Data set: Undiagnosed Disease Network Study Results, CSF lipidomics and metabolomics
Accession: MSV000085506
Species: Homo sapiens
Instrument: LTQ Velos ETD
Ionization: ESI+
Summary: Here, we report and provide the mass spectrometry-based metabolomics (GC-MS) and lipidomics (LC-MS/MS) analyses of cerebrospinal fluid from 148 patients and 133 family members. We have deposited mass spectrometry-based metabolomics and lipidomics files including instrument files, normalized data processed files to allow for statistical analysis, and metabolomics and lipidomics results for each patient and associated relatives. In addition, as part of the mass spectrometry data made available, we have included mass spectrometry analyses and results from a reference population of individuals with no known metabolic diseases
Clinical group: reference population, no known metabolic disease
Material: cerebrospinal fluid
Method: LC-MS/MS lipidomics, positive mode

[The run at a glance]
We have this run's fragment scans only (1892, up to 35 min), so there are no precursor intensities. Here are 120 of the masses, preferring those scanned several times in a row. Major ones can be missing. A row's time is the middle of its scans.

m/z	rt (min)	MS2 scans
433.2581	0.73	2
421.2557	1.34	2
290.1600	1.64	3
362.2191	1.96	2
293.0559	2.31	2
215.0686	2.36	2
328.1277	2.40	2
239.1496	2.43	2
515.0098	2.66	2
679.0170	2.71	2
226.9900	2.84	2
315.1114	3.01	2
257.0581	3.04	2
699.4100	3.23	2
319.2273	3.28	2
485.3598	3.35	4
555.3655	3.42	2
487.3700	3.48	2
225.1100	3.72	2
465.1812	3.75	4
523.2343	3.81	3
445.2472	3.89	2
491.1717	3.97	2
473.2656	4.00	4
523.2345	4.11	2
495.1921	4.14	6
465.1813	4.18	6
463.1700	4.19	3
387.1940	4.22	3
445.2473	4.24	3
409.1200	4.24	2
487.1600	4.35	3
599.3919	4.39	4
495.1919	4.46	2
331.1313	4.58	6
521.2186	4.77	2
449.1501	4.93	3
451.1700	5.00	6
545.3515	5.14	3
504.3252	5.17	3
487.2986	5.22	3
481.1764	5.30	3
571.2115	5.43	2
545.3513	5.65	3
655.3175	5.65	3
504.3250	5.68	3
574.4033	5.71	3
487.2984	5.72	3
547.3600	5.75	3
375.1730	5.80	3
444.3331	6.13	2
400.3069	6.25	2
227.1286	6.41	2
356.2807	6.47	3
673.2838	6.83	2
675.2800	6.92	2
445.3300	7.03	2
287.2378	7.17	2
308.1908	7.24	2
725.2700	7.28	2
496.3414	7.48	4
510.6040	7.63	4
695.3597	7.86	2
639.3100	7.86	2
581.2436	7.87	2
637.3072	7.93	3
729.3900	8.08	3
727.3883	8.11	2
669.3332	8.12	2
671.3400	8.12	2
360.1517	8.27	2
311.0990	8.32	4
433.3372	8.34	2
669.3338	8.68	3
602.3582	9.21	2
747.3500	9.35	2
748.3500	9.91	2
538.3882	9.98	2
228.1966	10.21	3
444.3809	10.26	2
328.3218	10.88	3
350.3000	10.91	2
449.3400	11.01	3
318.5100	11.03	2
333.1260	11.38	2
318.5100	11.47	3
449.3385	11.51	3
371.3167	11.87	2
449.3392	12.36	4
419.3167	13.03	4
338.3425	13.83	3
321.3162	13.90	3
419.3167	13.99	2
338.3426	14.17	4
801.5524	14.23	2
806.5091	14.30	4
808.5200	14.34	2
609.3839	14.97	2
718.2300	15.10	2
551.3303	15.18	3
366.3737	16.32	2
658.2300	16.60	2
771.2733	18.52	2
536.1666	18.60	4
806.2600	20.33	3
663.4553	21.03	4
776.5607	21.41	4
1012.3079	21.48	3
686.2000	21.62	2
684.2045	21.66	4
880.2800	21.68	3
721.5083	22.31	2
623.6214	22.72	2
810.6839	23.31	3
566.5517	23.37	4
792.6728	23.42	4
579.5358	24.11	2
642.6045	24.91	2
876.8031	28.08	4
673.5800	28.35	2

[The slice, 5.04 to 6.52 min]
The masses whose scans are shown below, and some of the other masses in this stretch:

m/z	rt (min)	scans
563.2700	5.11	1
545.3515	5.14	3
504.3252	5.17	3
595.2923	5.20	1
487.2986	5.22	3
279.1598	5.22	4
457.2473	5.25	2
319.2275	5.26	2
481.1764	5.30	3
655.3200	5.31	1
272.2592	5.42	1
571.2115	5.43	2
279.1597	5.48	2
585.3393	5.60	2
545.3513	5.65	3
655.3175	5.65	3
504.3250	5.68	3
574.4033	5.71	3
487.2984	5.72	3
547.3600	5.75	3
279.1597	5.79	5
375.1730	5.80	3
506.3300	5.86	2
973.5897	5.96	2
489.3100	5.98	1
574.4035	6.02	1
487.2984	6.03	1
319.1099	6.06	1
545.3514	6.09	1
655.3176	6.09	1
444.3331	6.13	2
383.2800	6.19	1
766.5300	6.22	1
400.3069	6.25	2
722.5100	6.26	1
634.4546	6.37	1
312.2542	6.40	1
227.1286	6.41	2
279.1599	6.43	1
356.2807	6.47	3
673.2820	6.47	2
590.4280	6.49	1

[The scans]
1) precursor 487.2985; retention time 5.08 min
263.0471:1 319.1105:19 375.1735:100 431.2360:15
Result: Tentatively CC(C)(C)c1cc2c(c(C(C)(C)C)c1)OP(=O)(O)Oc1c(cc(C(C)(C)C)cc1C(C)(C)C)C2 (C29H43O4P, [M+H]+). Class: Organic phosphoric acids and derivatives.
Candidates for C29H43O4P [M+H]+, with the chance of each: CC(C)(C)c1cc2c(c(C(C)(C)C)c1)OP(=O)(O)Oc1c(cc(C(C)(C)C)cc1C(C)(C)C)C2 (0.54); CC(C)(C)c1ccc2c(C(C)(C)C)c1Cc1c(C(C)(C)C)ccc(c1C(C)(C)C)OP(=O)(O)O2 (0.04); COP1(=O)Oc2c(cc(C(C)(C)C)cc2C(C)(C)C)-c2cc(C(C)(C)C)cc(C(C)(C)C)c2O1 (0.04); CC(C)(C)c1cc2c(c(C(C)(C)C)c1)Cc1c(cc(C(C)(C)C)cc1C(C)(C)C)OP(=O)(O)O2 (0.04); other (0.34)
Annotated peaks: 431.2360 = C25H36O4P+ (C4H8 lost); 375.1735 = C21H28O4P+ (C8H16 lost); 319.1105 = C17H20O4P+ (C12H24 lost)

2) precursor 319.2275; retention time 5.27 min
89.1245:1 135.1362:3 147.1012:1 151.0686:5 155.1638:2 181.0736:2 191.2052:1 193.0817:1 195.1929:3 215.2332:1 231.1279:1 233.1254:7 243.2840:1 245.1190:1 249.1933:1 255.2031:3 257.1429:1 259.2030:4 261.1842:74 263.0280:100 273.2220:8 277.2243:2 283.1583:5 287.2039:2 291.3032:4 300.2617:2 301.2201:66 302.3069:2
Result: Tentative composition C20H31O3+.

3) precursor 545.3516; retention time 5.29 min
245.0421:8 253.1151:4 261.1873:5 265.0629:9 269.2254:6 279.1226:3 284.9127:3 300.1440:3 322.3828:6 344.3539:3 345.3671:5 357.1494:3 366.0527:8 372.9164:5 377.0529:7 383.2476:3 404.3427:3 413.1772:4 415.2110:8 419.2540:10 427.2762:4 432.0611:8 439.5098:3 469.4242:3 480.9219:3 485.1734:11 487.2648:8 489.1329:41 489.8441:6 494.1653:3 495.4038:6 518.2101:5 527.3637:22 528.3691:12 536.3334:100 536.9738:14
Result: Tentative composition C31H50N2O4P+. Another ion of the same compound would help confirm this. Much of the strong signal is not assigned to this ion.

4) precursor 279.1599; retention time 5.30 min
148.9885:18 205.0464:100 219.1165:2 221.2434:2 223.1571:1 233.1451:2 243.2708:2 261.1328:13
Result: Composition C16H23O4+; not identified further. A better scan would help confirm this. Much of the strong signal is not assigned to this ion.

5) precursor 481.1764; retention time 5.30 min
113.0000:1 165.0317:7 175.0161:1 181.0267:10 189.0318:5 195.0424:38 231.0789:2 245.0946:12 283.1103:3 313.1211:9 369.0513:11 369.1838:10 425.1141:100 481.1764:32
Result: Losses from the precursor: C4H8 to 425.1141. Tentative formulas, best first: C20H35O9P2+, score 0.44. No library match.

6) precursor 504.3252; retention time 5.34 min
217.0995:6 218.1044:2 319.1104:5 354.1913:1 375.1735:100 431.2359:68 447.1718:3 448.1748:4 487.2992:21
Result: This mass peaks at the same time as that of scan 1, and together they fit one molecule, C29H43O4P, as [M+H]+ there and [M+NH4]+ here. That would make the ion C29H47NO4P+.
Candidates for C29H43O4P [M+NH4]+, with the chance of each: CC(C)(C)c1cc2c(c(C(C)(C)C)c1)OP(=O)(O)Oc1c(cc(C(C)(C)C)cc1C(C)(C)C)C2 (0.47); other (0.53)
Annotated peaks: 487.2992 = C29H44O4P+ (NH3 lost); 431.2359 = C25H36O4P+ (C4H11N lost); 375.1735 = C21H28O4P+ (C8H19N lost); 319.1104 = C17H20O4P+ (C12H27N lost); 217.0995 = C10H18O3P+

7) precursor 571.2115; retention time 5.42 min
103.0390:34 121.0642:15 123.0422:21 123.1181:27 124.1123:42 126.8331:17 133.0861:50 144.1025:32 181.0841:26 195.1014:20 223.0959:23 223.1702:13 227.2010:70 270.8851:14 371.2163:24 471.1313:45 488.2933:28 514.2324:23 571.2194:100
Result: Small ions: 144.1025 C7H14NO2+, 133.0861 C6H13O3+, 124.1123 C8H14N+, 103.0390 C4H7O3+. Formula: undetermined. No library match.

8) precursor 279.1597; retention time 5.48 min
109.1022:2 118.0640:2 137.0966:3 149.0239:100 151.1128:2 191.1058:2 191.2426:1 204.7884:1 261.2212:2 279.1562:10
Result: [M+H]+ of C16H22O4; a weak lead is Dibutyl phthalate, CCCCOC(=O)c1ccccc1C(=O)OCCCC or something close to it. Class: Benzene and substituted derivatives.
Annotated peaks: 149.0239 = C8H5O3+ (C8H18O lost)

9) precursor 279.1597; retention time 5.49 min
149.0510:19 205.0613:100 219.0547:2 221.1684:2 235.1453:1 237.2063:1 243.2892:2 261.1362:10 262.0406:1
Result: Tentative composition C16H23O4+. A better scan would help confirm this. Much of the strong signal is not assigned to this ion.

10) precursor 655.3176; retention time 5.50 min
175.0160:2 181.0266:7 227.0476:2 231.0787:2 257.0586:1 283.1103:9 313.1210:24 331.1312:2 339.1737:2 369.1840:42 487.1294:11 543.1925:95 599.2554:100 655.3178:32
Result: Losses from the precursor: C4H8 to 599.2554. Tentative formulas, best first: C40H44N2NaO5+, score 0.19. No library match.

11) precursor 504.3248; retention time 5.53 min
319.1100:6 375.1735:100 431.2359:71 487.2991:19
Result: Tentative composition C29H47NO4P+.
Candidates for C29H43O4P [M+NH4]+, with the chance of each: CC(C)(C)c1cc2c(c(C(C)(C)C)c1)OP(=O)(O)Oc1c(cc(C(C)(C)C)cc1C(C)(C)C)C2 (0.47); other (0.53)
Annotated peaks: 487.2991 = C29H44O4P+ (NH3 lost); 431.2359 = C25H36O4P+ (C4H11N lost); 375.1735 = C21H28O4P+ (C8H19N lost); 319.1100 = C17H20O4P+ (C12H27N lost)

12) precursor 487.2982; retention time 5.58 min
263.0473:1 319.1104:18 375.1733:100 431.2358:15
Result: Tentatively CC(C)(C)c1cc2c(c(C(C)(C)C)c1)OP(=O)(O)Oc1c(cc(C(C)(C)C)cc1C(C)(C)C)C2 (C29H43O4P, [M+H]+).
Candidates for C29H43O4P [M+H]+, with the chance of each: CC(C)(C)c1cc2c(c(C(C)(C)C)c1)OP(=O)(O)Oc1c(cc(C(C)(C)C)cc1C(C)(C)C)C2 (0.54); CC(C)(C)c1ccc2c(C(C)(C)C)c1Cc1c(C(C)(C)C)ccc(c1C(C)(C)C)OP(=O)(O)O2 (0.04); COP1(=O)Oc2c(cc(C(C)(C)C)cc2C(C)(C)C)-c2cc(C(C)(C)C)cc(C(C)(C)C)c2O1 (0.04); CC(C)(C)c1cc2c(c(C(C)(C)C)c1)Cc1c(cc(C(C)(C)C)cc1C(C)(C)C)OP(=O)(O)O2 (0.04); other (0.34)
Annotated peaks: 431.2358 = C25H36O4P+ (C4H8 lost); 375.1733 = C21H28O4P+ (C8H16 lost); 319.1104 = C17H20O4P+ (C12H24 lost)

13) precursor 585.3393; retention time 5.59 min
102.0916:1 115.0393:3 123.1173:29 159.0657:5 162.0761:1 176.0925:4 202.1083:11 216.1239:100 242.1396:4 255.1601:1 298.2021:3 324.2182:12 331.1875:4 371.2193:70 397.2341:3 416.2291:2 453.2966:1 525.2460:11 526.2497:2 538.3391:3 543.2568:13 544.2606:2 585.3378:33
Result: Small ions: 123.1173 C9H15+. Tentative formulas, best first: C29H49N2O10+, score 0.35. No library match.

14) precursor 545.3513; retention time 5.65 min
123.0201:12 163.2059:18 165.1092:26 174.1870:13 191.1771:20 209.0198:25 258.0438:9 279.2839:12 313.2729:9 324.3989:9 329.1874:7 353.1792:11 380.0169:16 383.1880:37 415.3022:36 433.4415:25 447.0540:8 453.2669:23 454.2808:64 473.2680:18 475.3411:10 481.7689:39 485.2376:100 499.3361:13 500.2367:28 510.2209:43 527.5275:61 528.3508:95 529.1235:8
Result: Tentative composition C31H50N2O4P+. Another ion of the same compound would help confirm this.

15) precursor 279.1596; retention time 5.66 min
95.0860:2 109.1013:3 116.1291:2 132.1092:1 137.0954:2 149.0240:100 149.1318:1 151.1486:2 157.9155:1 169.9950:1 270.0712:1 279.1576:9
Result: [M+H]+ of C16H22O4; a weak lead is Dibutyl phthalate, CCCCOC(=O)c1ccccc1C(=O)OCCCC or something close to it.
Annotated peaks: 279.1576 = precursor; 149.0240 = C8H5O3+ (C8H18O lost)

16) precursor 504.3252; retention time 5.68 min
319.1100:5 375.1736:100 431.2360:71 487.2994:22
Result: Comes out with scan 12, and together they fit one molecule, C29H43O4P, as [M+H]+ there and [M+NH4]+ here. That would make the ion C29H47NO4P+.
Candidates for C29H43O4P [M+NH4]+, with the chance of each: CC(C)(C)c1cc2c(c(C(C)(C)C)c1)OP(=O)(O)Oc1c(cc(C(C)(C)C)cc1C(C)(C)C)C2 (0.47); other (0.53)
Annotated peaks: 487.2994 = C29H44O4P+ (NH3 lost); 431.2360 = C25H36O4P+ (C4H11N lost); 375.1736 = C21H28O4P+ (C8H19N lost); 319.1100 = C17H20O4P+ (C12H27N lost)

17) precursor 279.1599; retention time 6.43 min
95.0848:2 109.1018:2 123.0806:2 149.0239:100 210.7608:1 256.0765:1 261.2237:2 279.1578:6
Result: [M+H]+ of C16H22O4; a weak lead is Dibutyl phthalate, CCCCOC(=O)c1ccccc1C(=O)OCCCC or something close to it.
Annotated peaks: 279.1578 = precursor; 149.0239 = C8H5O3+ (C8H18O lost)

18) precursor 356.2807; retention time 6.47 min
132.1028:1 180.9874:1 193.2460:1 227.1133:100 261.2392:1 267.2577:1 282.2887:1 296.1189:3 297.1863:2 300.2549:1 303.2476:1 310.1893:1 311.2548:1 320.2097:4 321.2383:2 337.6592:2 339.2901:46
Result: Composition C20H38NO4+; not identified further. A better scan would help confirm this.

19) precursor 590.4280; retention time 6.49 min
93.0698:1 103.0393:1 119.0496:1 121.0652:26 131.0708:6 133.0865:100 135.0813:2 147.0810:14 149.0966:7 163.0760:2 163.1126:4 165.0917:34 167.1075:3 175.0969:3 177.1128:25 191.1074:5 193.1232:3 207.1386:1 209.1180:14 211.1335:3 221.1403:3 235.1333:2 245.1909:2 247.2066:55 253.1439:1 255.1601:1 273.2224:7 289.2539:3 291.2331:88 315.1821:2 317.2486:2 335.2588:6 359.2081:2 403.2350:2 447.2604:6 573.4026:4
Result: [M+NH4]+ of C31H56O9; a weak lead is CCCCCCCCCc1ccc(OCCOCCOCCOCCOCCOCCOCCOCCO)cc1 or something close to it.
Candidates for C31H56O9 [M+NH4]+, with the chance of each: CCCCCCCCCc1ccc(OCCOCCOCCOCCOCCOCCOCCOCCO)cc1 (0.32); CCCCCCC(C)(C)c1ccc(OCCOCCOCCOCCOCCOCCOCCOCCO)cc1 (0.06); CCC(C)CCC(CC)c1ccc(OCCOCCOCCOCCOCCOCCOCCOCCO)cc1 (0.04); CCCCC(CCCC)c1ccc(OCCOCCOCCOCCOCCOCCOCCOCCO)cc1 (0.04); CCCCCC(C)(CC)c1ccc(OCCOCCOCCOCCOCCOCCOCCOCCO)cc1 (0.03); other (0.51)
Annotated peaks: 447.2604 = C22H39O9+ (C9H21N lost); 291.2331 = C19H31O2+; 273.2224 = C19H29O+; 247.2066 = C17H27O+; 209.1180 = C12H17O3+; 191.1074 = C12H15O2+; 165.0917 = C10H13O2+; 149.0966 = C10H13O+; 147.0810 = C10H11O+; 131.0708 = C6H11O3+; 121.0652 = C8H9O+

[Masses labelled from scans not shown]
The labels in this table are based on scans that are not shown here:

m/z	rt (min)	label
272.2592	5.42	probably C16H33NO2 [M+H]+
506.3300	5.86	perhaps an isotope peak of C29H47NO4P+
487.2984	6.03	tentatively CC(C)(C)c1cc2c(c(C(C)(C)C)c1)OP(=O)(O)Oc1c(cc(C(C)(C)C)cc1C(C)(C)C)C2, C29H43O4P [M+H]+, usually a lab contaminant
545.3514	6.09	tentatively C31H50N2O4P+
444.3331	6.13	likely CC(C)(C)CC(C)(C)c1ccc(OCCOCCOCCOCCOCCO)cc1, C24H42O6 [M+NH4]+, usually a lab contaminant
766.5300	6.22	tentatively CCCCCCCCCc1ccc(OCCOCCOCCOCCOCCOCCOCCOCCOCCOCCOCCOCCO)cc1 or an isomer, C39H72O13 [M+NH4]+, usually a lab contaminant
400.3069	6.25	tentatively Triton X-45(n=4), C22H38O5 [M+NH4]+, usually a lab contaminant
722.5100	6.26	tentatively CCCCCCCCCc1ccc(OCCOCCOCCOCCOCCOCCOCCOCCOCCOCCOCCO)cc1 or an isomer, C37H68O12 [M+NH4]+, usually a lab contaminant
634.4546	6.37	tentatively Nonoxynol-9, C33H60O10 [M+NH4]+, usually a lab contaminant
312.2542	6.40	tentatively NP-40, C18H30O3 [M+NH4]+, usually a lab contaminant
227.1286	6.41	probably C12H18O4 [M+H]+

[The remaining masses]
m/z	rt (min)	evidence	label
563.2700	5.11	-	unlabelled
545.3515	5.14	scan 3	tentatively C31H50N2O4P+ (the spectrum may be mixed)
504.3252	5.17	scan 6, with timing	probably [M+NH4]+ of the molecule that gives 487.2986 (C29H43O4P), usually a lab contaminant
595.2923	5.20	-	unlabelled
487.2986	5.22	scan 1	tentatively CC(C)(C)c1cc2c(c(C(C)(C)C)c1)OP(=O)(O)Oc1c(cc(C(C)(C)C)cc1C(C)(C)C)C2, C29H43O4P [M+H]+, usually a lab contaminant
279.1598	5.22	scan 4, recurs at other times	probably C16H23O4+ (the spectrum may be mixed) (perhaps background, or a peak's tail)
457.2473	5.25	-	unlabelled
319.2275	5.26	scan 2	tentatively C20H31O3+
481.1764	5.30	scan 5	unlabelled
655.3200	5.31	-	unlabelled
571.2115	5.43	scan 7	unlabelled
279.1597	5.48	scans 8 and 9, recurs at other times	tentatively Dibutyl phthalate or an isomer, C16H22O4 [M+H]+, usually a lab contaminant (perhaps background, or a peak's tail)
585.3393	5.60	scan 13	unlabelled
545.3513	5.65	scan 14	tentatively C31H50N2O4P+
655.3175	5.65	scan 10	unlabelled
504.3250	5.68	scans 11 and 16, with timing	probably [M+NH4]+ of the molecule that gives 487.2984 (C29H43O4P), usually a lab contaminant
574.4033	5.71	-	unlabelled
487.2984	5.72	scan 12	tentatively CC(C)(C)c1cc2c(c(C(C)(C)C)c1)OP(=O)(O)Oc1c(cc(C(C)(C)C)cc1C(C)(C)C)C2, C29H43O4P [M+H]+, usually a lab contaminant
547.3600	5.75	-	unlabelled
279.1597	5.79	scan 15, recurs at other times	tentatively Dibutyl phthalate or an isomer, C16H22O4 [M+H]+, usually a lab contaminant (perhaps background, or a peak's tail)
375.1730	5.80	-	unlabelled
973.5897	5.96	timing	probably [2M+H]+ of the molecule that gives 487.2984 (C29H43O4P), usually a lab contaminant
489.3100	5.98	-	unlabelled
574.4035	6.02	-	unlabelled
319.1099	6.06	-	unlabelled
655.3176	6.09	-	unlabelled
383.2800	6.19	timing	probably [M+H]+ of the molecule that gives 400.3069 (tentatively Triton X-45(n=4)), usually a lab contaminant
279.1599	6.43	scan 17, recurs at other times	tentatively Dibutyl phthalate or an isomer, C16H22O4 [M+H]+, usually a lab contaminant (perhaps background, or a peak's tail)
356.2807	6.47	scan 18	probably C20H38NO4+
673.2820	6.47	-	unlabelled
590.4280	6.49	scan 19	tentatively CCCCCCCCCc1ccc(OCCOCCOCCOCCOCCOCCOCCOCCO)cc1 or an isomer, C31H56O9 [M+NH4]+, usually a lab contaminant

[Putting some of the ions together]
- At 5.22 min, 2 masses probably come from one molecule, tentatively CC(C)(C)c1cc2c(c(C(C)(C)C)c1)OP(=O)(O)Oc1c(cc(C(C)(C)C)cc1C(C)(C)C)C2 (C29H43O4P), usually a lab contaminant: 487.2986 [M+H]+ and 504.3252 [M+NH4]+.
- At 5.72 min, 2 masses probably come from one molecule, tentatively CC(C)(C)c1cc2c(c(C(C)(C)C)c1)OP(=O)(O)Oc1c(cc(C(C)(C)C)cc1C(C)(C)C)C2 (C29H43O4P), usually a lab contaminant: 487.2984 [M+H]+ and 504.3250 [M+NH4]+.
- At 6.03 min, 2 masses probably come from one molecule, tentatively CC(C)(C)c1cc2c(c(C(C)(C)C)c1)OP(=O)(O)Oc1c(cc(C(C)(C)C)cc1C(C)(C)C)C2 (C29H43O4P), usually a lab contaminant: 487.2984 [M+H]+ and 973.5897 [2M+H]+.
- At 6.25 min, 2 masses probably come from one molecule, tentatively Triton X-45(n=4) (C22H38O5), usually a lab contaminant: 400.3069 [M+NH4]+ and 383.2800 [M+H]+.